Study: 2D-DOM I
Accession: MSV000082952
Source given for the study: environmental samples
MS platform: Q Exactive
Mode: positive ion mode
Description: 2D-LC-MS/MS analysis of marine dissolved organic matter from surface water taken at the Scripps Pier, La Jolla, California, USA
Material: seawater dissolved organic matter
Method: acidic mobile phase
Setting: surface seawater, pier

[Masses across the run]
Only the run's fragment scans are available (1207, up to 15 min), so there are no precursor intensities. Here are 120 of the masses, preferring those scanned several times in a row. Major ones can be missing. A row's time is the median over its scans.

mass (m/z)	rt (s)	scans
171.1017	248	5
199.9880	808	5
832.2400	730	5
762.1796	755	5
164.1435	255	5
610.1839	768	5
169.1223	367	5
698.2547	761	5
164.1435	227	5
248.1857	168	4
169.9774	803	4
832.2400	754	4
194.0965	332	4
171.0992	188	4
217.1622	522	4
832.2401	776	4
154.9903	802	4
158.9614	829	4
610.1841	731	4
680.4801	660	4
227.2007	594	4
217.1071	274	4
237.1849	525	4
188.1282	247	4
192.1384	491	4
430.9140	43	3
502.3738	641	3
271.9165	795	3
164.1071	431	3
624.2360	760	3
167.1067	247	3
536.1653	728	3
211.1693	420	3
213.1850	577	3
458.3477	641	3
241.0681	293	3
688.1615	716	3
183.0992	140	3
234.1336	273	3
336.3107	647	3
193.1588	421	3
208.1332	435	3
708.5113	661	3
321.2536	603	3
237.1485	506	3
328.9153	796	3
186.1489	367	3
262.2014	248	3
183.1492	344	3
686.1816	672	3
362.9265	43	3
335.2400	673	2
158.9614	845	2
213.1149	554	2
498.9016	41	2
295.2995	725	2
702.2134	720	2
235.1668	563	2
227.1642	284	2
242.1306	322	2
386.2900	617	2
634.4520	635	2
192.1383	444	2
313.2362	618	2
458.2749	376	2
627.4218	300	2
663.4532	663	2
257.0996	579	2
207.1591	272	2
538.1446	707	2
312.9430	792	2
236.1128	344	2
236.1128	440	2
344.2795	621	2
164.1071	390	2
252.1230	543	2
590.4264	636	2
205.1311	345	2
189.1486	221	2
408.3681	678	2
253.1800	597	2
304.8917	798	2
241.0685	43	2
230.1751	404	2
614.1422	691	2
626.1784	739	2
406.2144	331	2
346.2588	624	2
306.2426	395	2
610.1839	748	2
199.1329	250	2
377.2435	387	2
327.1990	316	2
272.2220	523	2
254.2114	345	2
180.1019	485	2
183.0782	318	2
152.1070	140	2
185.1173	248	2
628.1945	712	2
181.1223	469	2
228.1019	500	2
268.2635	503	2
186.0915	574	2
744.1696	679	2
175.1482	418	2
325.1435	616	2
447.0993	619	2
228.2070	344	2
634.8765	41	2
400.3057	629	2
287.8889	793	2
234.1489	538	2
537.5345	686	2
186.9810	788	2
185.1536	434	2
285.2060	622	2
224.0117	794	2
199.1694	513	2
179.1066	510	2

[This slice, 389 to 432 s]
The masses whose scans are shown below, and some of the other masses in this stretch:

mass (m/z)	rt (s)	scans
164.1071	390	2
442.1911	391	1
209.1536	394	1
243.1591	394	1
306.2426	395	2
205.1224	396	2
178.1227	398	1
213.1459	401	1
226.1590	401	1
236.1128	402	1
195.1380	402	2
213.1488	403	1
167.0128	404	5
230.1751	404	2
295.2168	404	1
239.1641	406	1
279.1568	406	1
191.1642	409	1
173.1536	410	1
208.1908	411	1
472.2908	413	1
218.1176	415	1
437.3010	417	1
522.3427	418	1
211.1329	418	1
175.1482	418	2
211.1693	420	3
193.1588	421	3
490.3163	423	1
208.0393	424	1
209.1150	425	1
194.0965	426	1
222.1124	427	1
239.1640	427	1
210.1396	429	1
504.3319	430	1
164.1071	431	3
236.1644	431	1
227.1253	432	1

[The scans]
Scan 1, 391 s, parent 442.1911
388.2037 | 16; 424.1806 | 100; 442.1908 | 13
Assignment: Mass differences fit H2O to 424.1806. Tentative formulas, best first: C23H34Cl2NO3+, score 0.21.

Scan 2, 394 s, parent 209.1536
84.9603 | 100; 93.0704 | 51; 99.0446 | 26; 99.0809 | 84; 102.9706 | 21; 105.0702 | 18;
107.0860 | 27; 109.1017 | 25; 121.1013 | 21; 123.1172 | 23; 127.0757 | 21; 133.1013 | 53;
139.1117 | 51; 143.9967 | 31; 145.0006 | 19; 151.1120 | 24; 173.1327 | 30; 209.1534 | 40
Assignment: C13H21O2+; most likely C13H20O2 as [M+H]+. No structure assigned.
Possible structures for C13H20O2 [M+H]+ (probability): CC(=O)C=CC12OC1(C)CCCC2(C)C: 0.05; CC(=O)C=CC1C(C)=CC(O)CC1(C)C: 0.05; none of these: 0.90
Peak assignments: 93.0704 = C7H9+ (loss of C6H12O2); 99.0446 = C5H7O2+ (loss of C8H14); 99.0809 = C6H11O+ (loss of C7H10O); 105.0702 = C8H9+ (loss of C5H12O2); 107.0860 = C8H11+ (loss of C5H10O2); 109.1017 = C8H13+ (loss of C5H8O2); 121.1013 = C9H13+ (loss of C4H8O2); 123.1172 = C9H15+ (loss of C4H6O2); 127.0757 = C7H11O2+ (loss of C6H10); 133.1013 = C10H13+ (loss of C3H8O2); 139.1117 = C9H15O+ (loss of C4H6O); 151.1120 = C10H15O+ (loss of C3H6O); 173.1327 = C13H17+ (loss of 2 H2O); 209.1534 = precursor

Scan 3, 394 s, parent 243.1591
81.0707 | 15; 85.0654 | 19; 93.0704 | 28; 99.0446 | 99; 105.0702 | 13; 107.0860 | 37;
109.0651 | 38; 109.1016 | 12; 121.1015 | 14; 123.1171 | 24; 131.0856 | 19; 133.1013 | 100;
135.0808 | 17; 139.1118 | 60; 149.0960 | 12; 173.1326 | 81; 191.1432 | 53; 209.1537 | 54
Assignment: C13H23O4+; most likely C13H22O4 as [M+H]+. No structure assigned.
Peak assignments: 81.0707 = C6H9+ (loss of C7H14O4); 85.0654 = C5H9O+ (loss of C8H14O3); 93.0704 = C7H9+ (loss of C6H14O4); 99.0446 = C5H7O2+ (loss of C8H16O2); 105.0702 = C8H9+; 107.0860 = C8H11+ (loss of C5H12O4); 109.0651 = C7H9O+ (loss of C6H14O3); 109.1016 = C8H13+ (loss of C5H10O4); 121.1015 = C9H13+ (loss of C4H10O4); 123.1171 = C9H15+ (loss of C4H8O4); 131.0856 = C10H11+; 133.1013 = C10H13+; 139.1118 = C9H15O+ (loss of C4H8O3); 149.0960 = C10H13O+

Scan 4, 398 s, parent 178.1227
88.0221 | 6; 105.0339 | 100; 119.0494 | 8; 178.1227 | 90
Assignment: Composition C11H16NO+; not identified further.
Peak assignments: 105.0339 = C7H5O+ (loss of C4H11N); 119.0494 = C8H7O+ (loss of C3H9N); 178.1227 = precursor

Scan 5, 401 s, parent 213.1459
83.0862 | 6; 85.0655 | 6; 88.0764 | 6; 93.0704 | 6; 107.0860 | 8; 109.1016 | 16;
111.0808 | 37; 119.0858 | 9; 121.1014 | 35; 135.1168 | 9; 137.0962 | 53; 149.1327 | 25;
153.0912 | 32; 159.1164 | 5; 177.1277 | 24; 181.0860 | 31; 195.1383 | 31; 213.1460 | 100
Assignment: Ion formula probably C10H22NaO3+. This ion alone may not settle the call.

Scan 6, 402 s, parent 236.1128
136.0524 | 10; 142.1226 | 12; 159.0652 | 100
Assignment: [M+NH4]+ of C9H14O6; probably triacetin, CC(=O)OCC(COC(C)=O)OC(C)=O or a near isomer.
Possible structures for C9H14O6 [M+NH4]+ (probability): triacetin, CC(=O)OCC(COC(C)=O)OC(C)=O: 0.44; none of these: 0.56
Peak assignments: 136.0524 = C8H8O2+•; 159.0652 = C7H11O4+ (loss of C2H7NO2)

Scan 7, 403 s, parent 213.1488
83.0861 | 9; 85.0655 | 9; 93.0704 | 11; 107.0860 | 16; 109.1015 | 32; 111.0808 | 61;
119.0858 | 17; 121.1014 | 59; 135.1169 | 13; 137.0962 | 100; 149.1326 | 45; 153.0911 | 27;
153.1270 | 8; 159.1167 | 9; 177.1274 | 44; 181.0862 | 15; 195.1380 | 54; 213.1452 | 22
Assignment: C12H21O3+; most likely C12H20O3 as [M+H]+. No structure assigned.
Peak assignments: 83.0861 = C6H11+ (loss of C6H10O3); 85.0655 = C5H9O+ (loss of C7H12O2); 93.0704 = C7H9+ (loss of C5H12O3); 107.0860 = C8H11+ (loss of C4H10O3); 109.1015 = C8H13+ (loss of C4H8O3); 111.0808 = C7H11O+ (loss of C5H10O2); 119.0858 = C9H11+; 121.1014 = C9H13+ (loss of C3H8O3); 135.1169 = C10H15+ (loss of C2H6O3); 137.0962 = C9H13O+ (loss of C3H8O2); 149.1326 = C11H17+ (loss of CH2O2 + H2O); 153.0911 = C9H13O2+ (loss of C3H8O); 153.1270 = C10H17O+ (loss of C2H4O2); 159.1167 = C12H15+ (loss of 3 H2O); 177.1274 = C12H17O+ (loss of 2 H2O); 195.1380 = C12H19O2+ (loss of H2O)

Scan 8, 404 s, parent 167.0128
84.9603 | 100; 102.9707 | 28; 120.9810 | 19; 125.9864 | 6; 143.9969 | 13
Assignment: Likely inorganic or metal-containing ion.

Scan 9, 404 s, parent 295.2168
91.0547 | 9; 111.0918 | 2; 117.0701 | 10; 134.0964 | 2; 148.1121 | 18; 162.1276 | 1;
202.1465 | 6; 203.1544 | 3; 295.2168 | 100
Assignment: Composition C20H27N2+; not identified further. Class: Organonitrogen compounds.
Peak assignments: 91.0547 = C7H7+; 111.0918 = C6H11N2+ (loss of C14H16); 117.0701 = C9H9+ (loss of C11H18N2); 134.0964 = C9H12N+ (loss of C11H15N); 148.1121 = C10H14N+ (loss of C10H13N); 162.1276 = C11H16N+ (loss of C9H11N); 202.1465 = C13H18N2+•; 203.1544 = C13H19N2+ (loss of C7H8); 295.2168 = precursor

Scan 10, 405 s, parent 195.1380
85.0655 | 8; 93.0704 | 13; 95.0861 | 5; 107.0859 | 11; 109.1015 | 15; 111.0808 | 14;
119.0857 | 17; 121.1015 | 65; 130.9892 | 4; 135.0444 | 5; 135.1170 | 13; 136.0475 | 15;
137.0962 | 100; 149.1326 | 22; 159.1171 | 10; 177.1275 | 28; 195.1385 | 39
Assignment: Appears at about the same time as scan 7, and together they fit one molecule, C12H20O3, as [M+H]+ there and [M+H-H2O]+ here. So this ion is probably C12H19O2+.
Peak assignments: 85.0655 = C5H9O+ (loss of C7H10O); 93.0704 = C7H9+ (loss of C5H10O2); 95.0861 = C7H11+ (loss of C5H8O2); 107.0859 = C8H11+ (loss of C4H8O2); 109.1015 = C8H13+ (loss of C4H6O2); 111.0808 = C7H11O+ (loss of C5H8O); 119.0857 = C9H11+ (loss of C3H8O2); 121.1015 = C9H13+ (loss of C3H6O2); 135.1170 = C10H15+ (loss of C2H4O2); 137.0962 = C9H13O+ (loss of C3H6O); 149.1326 = C11H17+ (loss of CH2O2); 159.1171 = C12H15+ (loss of 2 H2O); 177.1275 = C12H17O+ (loss of H2O); 195.1385 = precursor

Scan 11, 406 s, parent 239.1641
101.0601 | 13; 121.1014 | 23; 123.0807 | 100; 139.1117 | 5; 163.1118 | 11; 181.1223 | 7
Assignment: Composition C14H23O3+; not identified further.
Peak assignments: 101.0601 = C5H9O2+ (loss of C9H14O); 121.1014 = C9H13+ (loss of C5H10O3); 123.0807 = C8H11O+ (loss of C6H12O2); 139.1117 = C9H15O+ (loss of C5H8O2); 163.1118 = C11H15O+ (loss of C3H8O2); 181.1223 = C11H17O2+ (loss of C3H6O)

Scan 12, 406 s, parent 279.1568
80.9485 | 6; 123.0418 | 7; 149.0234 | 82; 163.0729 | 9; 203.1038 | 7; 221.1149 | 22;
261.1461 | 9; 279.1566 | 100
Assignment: Composition C14H24NaO4+; not identified further. A better scan would help confirm this.

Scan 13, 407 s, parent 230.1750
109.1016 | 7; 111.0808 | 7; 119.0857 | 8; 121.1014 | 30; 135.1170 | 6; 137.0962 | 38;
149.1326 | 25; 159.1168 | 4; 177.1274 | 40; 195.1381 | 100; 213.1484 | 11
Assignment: Appears at about the same time as scan 7, and the two masses fit one molecule, C12H20O3, as [M+H]+ there and [M+NH4]+ here. So this ion is probably C12H24NO3+.
Peak assignments: 109.1016 = C8H13+ (loss of C4H11NO3); 111.0808 = C7H11O+ (loss of C5H13NO2); 119.0857 = C9H11+; 121.1014 = C9H13+; 135.1170 = C10H15+; 137.0962 = C9H13O+; 149.1326 = C11H17+; 159.1168 = C12H15+; 177.1274 = C12H17O+ (loss of 2 H2O + NH3); 195.1381 = C12H19O2+ (loss of H2O + NH3); 213.1484 = C12H21O3+ (loss of NH3)

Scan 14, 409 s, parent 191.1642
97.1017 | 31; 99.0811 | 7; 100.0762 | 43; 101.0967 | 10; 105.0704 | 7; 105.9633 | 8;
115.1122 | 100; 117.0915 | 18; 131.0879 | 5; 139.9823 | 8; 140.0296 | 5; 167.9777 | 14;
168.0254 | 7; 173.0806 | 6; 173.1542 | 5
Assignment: C10H23O3+; most likely C10H22O3 as [M+H]+. No structure assigned. Class: Organooxygen compounds.
Possible structures for C10H22O3 [M+H]+ (probability): 1-(1-butoxypropan-2-yloxy)propan-2-ol, CCCCOCC(C)OCC(C)O: 0.21; none of these: 0.79
Peak assignments: 97.1017 = C7H13+; 99.0811 = C6H11O+; 101.0967 = C6H13O+ (loss of C4H10O2); 115.1122 = C7H15O+ (loss of C3H8O2); 117.0915 = C6H13O2+ (loss of C4H10O); 173.1542 = C10H21O2+ (loss of H2O)

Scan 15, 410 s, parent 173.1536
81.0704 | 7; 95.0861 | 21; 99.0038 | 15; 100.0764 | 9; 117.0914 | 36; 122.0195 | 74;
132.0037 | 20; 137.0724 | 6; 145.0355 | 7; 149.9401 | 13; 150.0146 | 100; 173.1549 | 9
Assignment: C10H21O2+; most likely C10H20O2 as [M+H]+. No structure assigned. Some main peaks are unassigned, so the spectrum may be mixed.

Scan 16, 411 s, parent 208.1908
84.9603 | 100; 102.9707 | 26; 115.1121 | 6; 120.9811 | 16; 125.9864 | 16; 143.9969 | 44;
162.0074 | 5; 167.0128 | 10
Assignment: Elutes with scan 14, and together they fit one molecule, C10H22O3, as [M+H]+ there and [M+NH4]+ here. So this ion is probably C10H26NO3+.

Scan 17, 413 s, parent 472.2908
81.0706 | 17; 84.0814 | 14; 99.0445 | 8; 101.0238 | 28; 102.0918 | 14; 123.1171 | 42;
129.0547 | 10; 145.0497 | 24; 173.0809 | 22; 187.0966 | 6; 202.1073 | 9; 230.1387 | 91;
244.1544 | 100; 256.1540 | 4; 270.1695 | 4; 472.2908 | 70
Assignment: Ion formula probably C24H42NO8+.
Peak assignments: 81.0706 = C6H9+; 84.0814 = C5H10N+; 99.0445 = C5H7O2+; 101.0238 = C4H5O3+; 102.0918 = C5H12NO+; 123.1171 = C9H15+; 129.0547 = C6H9O3+; 145.0497 = C6H9O4+; 173.0809 = C8H13O4+; 187.0966 = C9H15O4+; 202.1073 = C9H16NO4+; 230.1387 = C11H20NO4+; 244.1544 = C12H22NO4+; 472.2908 = precursor

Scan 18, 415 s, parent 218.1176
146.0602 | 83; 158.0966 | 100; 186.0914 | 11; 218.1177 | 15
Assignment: Composition C13H16NO2+; not identified further.
Peak assignments: 146.0602 = C9H8NO+ (loss of C4H8O); 158.0966 = C11H12N+ (loss of C2H4O2); 186.0914 = C12H12NO+ (loss of CH4O); 218.1177 = precursor

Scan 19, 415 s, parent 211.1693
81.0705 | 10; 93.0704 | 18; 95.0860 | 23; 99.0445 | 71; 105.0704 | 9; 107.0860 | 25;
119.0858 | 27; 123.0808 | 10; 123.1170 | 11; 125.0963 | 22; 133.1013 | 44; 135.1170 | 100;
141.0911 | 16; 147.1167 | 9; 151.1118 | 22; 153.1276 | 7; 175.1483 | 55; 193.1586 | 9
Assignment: C13H23O2+; most likely C13H22O2 as [M+H]+. No structure assigned.
Peak assignments: 81.0705 = C6H9+ (loss of C7H14O2); 93.0704 = C7H9+ (loss of C6H14O2); 95.0860 = C7H11+ (loss of C6H12O2); 99.0445 = C5H7O2+ (loss of C8H16); 105.0704 = C8H9+; 107.0860 = C8H11+ (loss of C5H12O2); 123.0808 = C8H11O+ (loss of C5H12O); 123.1170 = C9H15+ (loss of C4H8O2); 125.0963 = C8H13O+ (loss of C5H10O); 133.1013 = C10H13+; 135.1170 = C10H15+ (loss of C3H8O2); 141.0911 = C8H13O2+ (loss of C5H10); 147.1167 = C11H15+; 151.1118 = C10H15O+ (loss of C3H8O); 153.1276 = C10H17O+ (loss of C3H6O); 175.1483 = C13H19+ (loss of 2 H2O); 193.1586 = C13H21O+ (loss of H2O)

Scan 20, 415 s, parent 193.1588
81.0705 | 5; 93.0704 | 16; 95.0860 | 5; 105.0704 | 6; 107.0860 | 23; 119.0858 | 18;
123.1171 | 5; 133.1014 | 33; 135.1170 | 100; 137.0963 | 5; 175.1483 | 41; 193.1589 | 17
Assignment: Elutes with scan 19, and together they fit one molecule, C13H22O2, as [M+H]+ there and [M+H-H2O]+ here. So this ion is probably C13H21O+.
Possible structures for C13H20O [M+H]+ (probability): Ionone, CC(=O)C=CC1C(C)=CCCC1(C)C: 0.10; 1-(3-methyl-6-prop-1-en-2-ylcyclohex-2-en-1-yl)propan-2-one, C=C(C)C1CCC(C)=CC1CC(C)=O: 0.05; pseudoionone, CC(=O)C=CC=C(C)CCC=C(C)C: 0.04; none of these: 0.81
Peak assignments: 81.0705 = C6H9+ (loss of C7H12O); 93.0704 = C7H9+ (loss of C6H12O); 95.0860 = C7H11+ (loss of C6H10O); 105.0704 = C8H9+ (loss of C5H12O); 107.0860 = C8H11+ (loss of C5H10O); 119.0858 = C9H11+ (loss of C4H10O); 123.1171 = C9H15+ (loss of C4H6O); 133.1014 = C10H13+ (loss of C3H8O); 135.1170 = C10H15+ (loss of C3H6O); 137.0963 = C9H13O+ (loss of C4H8); 175.1483 = C13H19+ (loss of H2O); 193.1589 = precursor

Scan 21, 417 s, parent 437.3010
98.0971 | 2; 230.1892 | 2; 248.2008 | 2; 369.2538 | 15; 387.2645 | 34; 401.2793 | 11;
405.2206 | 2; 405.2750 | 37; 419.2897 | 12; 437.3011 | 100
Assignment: C24H41N2O5+; most likely C24H40N2O5 as [M+H]+. No structure assigned.
Peak assignments: 98.0971 = C6H12N+; 248.2008 = C16H26NO+ (loss of C8H15NO4); 369.2538 = C23H33N2O2+; 387.2645 = C23H35N2O3+; 405.2750 = C23H37N2O4+ (loss of CH4O); 437.3011 = precursor

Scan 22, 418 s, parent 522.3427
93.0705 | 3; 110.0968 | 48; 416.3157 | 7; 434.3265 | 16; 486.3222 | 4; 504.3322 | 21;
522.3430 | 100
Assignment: Composition C29H48NO7+; not identified further.
Peak assignments: 93.0705 = C7H9+; 110.0968 = C7H12N+; 416.3157 = C26H42NO3+ (loss of C3H6O4); 434.3265 = C26H44NO4+ (loss of C3H4O3); 486.3222 = C29H44NO5+ (loss of 2 H2O); 504.3322 = C29H46NO6+ (loss of H2O); 522.3430 = precursor

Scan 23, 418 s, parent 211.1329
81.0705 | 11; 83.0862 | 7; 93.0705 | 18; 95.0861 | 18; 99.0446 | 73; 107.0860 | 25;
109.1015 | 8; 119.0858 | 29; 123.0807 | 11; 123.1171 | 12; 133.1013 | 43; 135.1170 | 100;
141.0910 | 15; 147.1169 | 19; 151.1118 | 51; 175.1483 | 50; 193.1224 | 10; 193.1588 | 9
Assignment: Composition C12H19O3+; not identified further.
Peak assignments: 81.0705 = C6H9+ (loss of C6H10O3); 83.0862 = C6H11+ (loss of C6H8O3); 93.0705 = C7H9+ (loss of C5H10O3); 95.0861 = C7H11+ (loss of C5H8O3); 99.0446 = C5H7O2+ (loss of C7H12O); 107.0860 = C8H11+ (loss of C4H8O3); 109.1015 = C8H13+ (loss of C4H6O3); 119.0858 = C9H11+ (loss of C3H8O3); 123.0807 = C8H11O+ (loss of C4H8O2); 123.1171 = C9H15+ (loss of C3H4O3); 133.1013 = C10H13+ (loss of C2H6O3); 135.1170 = C10H15+ (loss of C2H4O3); 141.0910 = C8H13O2+ (loss of C4H6O); 147.1169 = C11H15+ (loss of CH2O2 + H2O); 151.1118 = C10H15O+ (loss of C2H4O2); 193.1224 = C12H17O2+ (loss of H2O)

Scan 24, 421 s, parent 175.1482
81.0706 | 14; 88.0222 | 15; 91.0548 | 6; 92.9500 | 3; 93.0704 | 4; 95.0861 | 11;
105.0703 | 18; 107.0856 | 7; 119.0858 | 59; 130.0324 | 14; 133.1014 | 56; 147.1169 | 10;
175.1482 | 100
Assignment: Elutes with scan 19, and together they fit one molecule, C13H22O2, as [M+H]+ there and [M+H-2H2O]+ here. The ion is then C13H19+.
Possible structures for C13H20O [M+H-H2O]+ (probability): 2,5,5-trimethyl-1,3,6,7-tetrahydronaphthalen-2-ol, CC1(O)CC=C2C(=CCCC2(C)C)C1: 0.12; CC1=CC2=CC(O)CC(C)(C)C2CC1 (in silico): 0.03; none of these: 0.85
Peak assignments: 81.0706 = C6H9+ (loss of C7H10); 91.0548 = C7H7+ (loss of C6H12); 93.0704 = C7H9+ (loss of C6H10); 95.0861 = C7H11+ (loss of C6H8); 105.0703 = C8H9+ (loss of C5H10); 107.0856 = C8H11+ (loss of C5H8); 119.0858 = C9H11+ (loss of C4H8); 133.1014 = C10H13+ (loss of C3H6); 147.1169 = C11H15+ (loss of C2H4); 175.1482 = precursor

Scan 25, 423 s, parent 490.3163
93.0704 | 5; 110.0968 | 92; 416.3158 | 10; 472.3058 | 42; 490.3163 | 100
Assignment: Composition C28H44NO6+; not identified further.
Peak assignments: 93.0704 = C7H9+; 110.0968 = C7H12N+; 416.3158 = C26H42NO3+ (loss of C2H2O3); 472.3058 = C28H42NO5+ (loss of H2O); 490.3163 = precursor

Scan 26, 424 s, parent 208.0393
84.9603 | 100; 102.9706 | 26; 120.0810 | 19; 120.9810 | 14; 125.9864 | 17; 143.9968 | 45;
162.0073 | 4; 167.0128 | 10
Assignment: Likely calcium adduct ion: CaC7H10N3O2+.

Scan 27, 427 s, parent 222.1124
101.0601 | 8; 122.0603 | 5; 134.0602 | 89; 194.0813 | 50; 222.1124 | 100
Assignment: Composition C12H16NO3+; not identified further.
Peak assignments: 101.0601 = C5H9O2+ (loss of C7H7NO); 122.0603 = C7H8NO+ (loss of C5H8O2); 134.0602 = C8H8NO+ (loss of C4H8O2); 194.0813 = C10H12NO3+ (loss of C2H4); 222.1124 = precursor

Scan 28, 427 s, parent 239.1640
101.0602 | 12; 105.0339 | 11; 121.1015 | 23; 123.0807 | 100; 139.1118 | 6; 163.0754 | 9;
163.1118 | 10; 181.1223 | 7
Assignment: Composition C14H23O3+; not identified further.
Peak assignments: 101.0602 = C5H9O2+ (loss of C9H14O); 105.0339 = C7H5O+; 121.1015 = C9H13+ (loss of C5H10O3); 123.0807 = C8H11O+ (loss of C6H12O2); 139.1118 = C9H15O+ (loss of C5H8O2); 163.1118 = C11H15O+ (loss of C3H8O2); 181.1223 = C11H17O2+ (loss of C3H6O)

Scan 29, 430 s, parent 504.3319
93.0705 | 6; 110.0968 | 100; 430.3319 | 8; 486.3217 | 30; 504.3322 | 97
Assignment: Composition C29H46NO6+; not identified further.
Peak assignments: 93.0705 = C7H9+; 110.0968 = C7H12N+; 430.3319 = C27H44NO3+ (loss of C2H2O3); 486.3217 = C29H44NO5+ (loss of H2O); 504.3322 = precursor

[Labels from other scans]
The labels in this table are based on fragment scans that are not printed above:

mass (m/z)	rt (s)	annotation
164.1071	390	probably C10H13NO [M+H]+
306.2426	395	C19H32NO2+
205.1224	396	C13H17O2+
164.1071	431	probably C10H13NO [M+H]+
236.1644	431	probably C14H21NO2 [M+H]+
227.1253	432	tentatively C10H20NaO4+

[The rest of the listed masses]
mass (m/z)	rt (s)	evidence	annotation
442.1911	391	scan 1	unlabelled
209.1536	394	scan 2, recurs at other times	probably C13H20O2 [M+H]+ (perhaps background, or a peak's tail)
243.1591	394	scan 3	probably C13H22O4 [M+H]+
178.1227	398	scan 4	C11H16NO+
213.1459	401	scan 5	tentatively C10H22NaO3+
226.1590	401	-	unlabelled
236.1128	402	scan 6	likely triacetin or an isomer, C9H14O6 [M+NH4]+
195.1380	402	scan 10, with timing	probably [M+H-H2O]+ of the molecule that gives 213.1488 (C12H20O3)
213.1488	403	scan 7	probably C12H20O3 [M+H]+
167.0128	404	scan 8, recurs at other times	probably an inorganic or metal-containing ion (perhaps background, or a peak's tail)
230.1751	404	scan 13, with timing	probably [M+NH4]+ of the molecule that gives 213.1488 (C12H20O3)
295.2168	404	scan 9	C20H27N2+
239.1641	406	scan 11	C14H23O3+
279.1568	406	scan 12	probably C14H24NaO4+
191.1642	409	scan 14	probably C10H22O3 [M+H]+
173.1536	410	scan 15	probably C10H20O2 [M+H]+ (the spectrum may be mixed)
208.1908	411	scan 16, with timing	probably [M+NH4]+ of the molecule that gives 191.1642 (C10H22O3)
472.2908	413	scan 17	tentatively C24H42NO8+
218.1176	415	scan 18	C13H16NO2+
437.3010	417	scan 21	probably C24H40N2O5 [M+H]+
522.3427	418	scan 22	C29H48NO7+
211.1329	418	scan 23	C12H19O3+
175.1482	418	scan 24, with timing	probably [M+H-2H2O]+ of the molecule that gives 211.1693 (C13H22O2)
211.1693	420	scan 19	probably C13H22O2 [M+H]+
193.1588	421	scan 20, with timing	probably [M+H-H2O]+ of the molecule that gives 211.1693 (C13H22O2)
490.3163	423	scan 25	C28H44NO6+
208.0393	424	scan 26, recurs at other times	probably a calcium adduct ion (perhaps background, or a peak's tail)
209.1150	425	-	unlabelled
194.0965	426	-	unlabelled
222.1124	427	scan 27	C12H16NO3+
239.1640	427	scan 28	C14H23O3+
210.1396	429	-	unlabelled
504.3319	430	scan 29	C29H46NO6+

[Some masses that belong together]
- At 403 s, 3 masses probably come from one molecule, C12H20O3: 213.1488 [M+H]+, 230.1751 [M+NH4]+ and 195.1380 [M+H-H2O]+.
- At 409 s, 2 masses probably come from one molecule, C10H22O3: 191.1642 [M+H]+ and 208.1908 [M+NH4]+.
- At 420 s, 3 masses probably come from one molecule, C13H22O2: 211.1693 [M+H]+, 193.1588 [M+H-H2O]+ and 175.1482 [M+H-2H2O]+.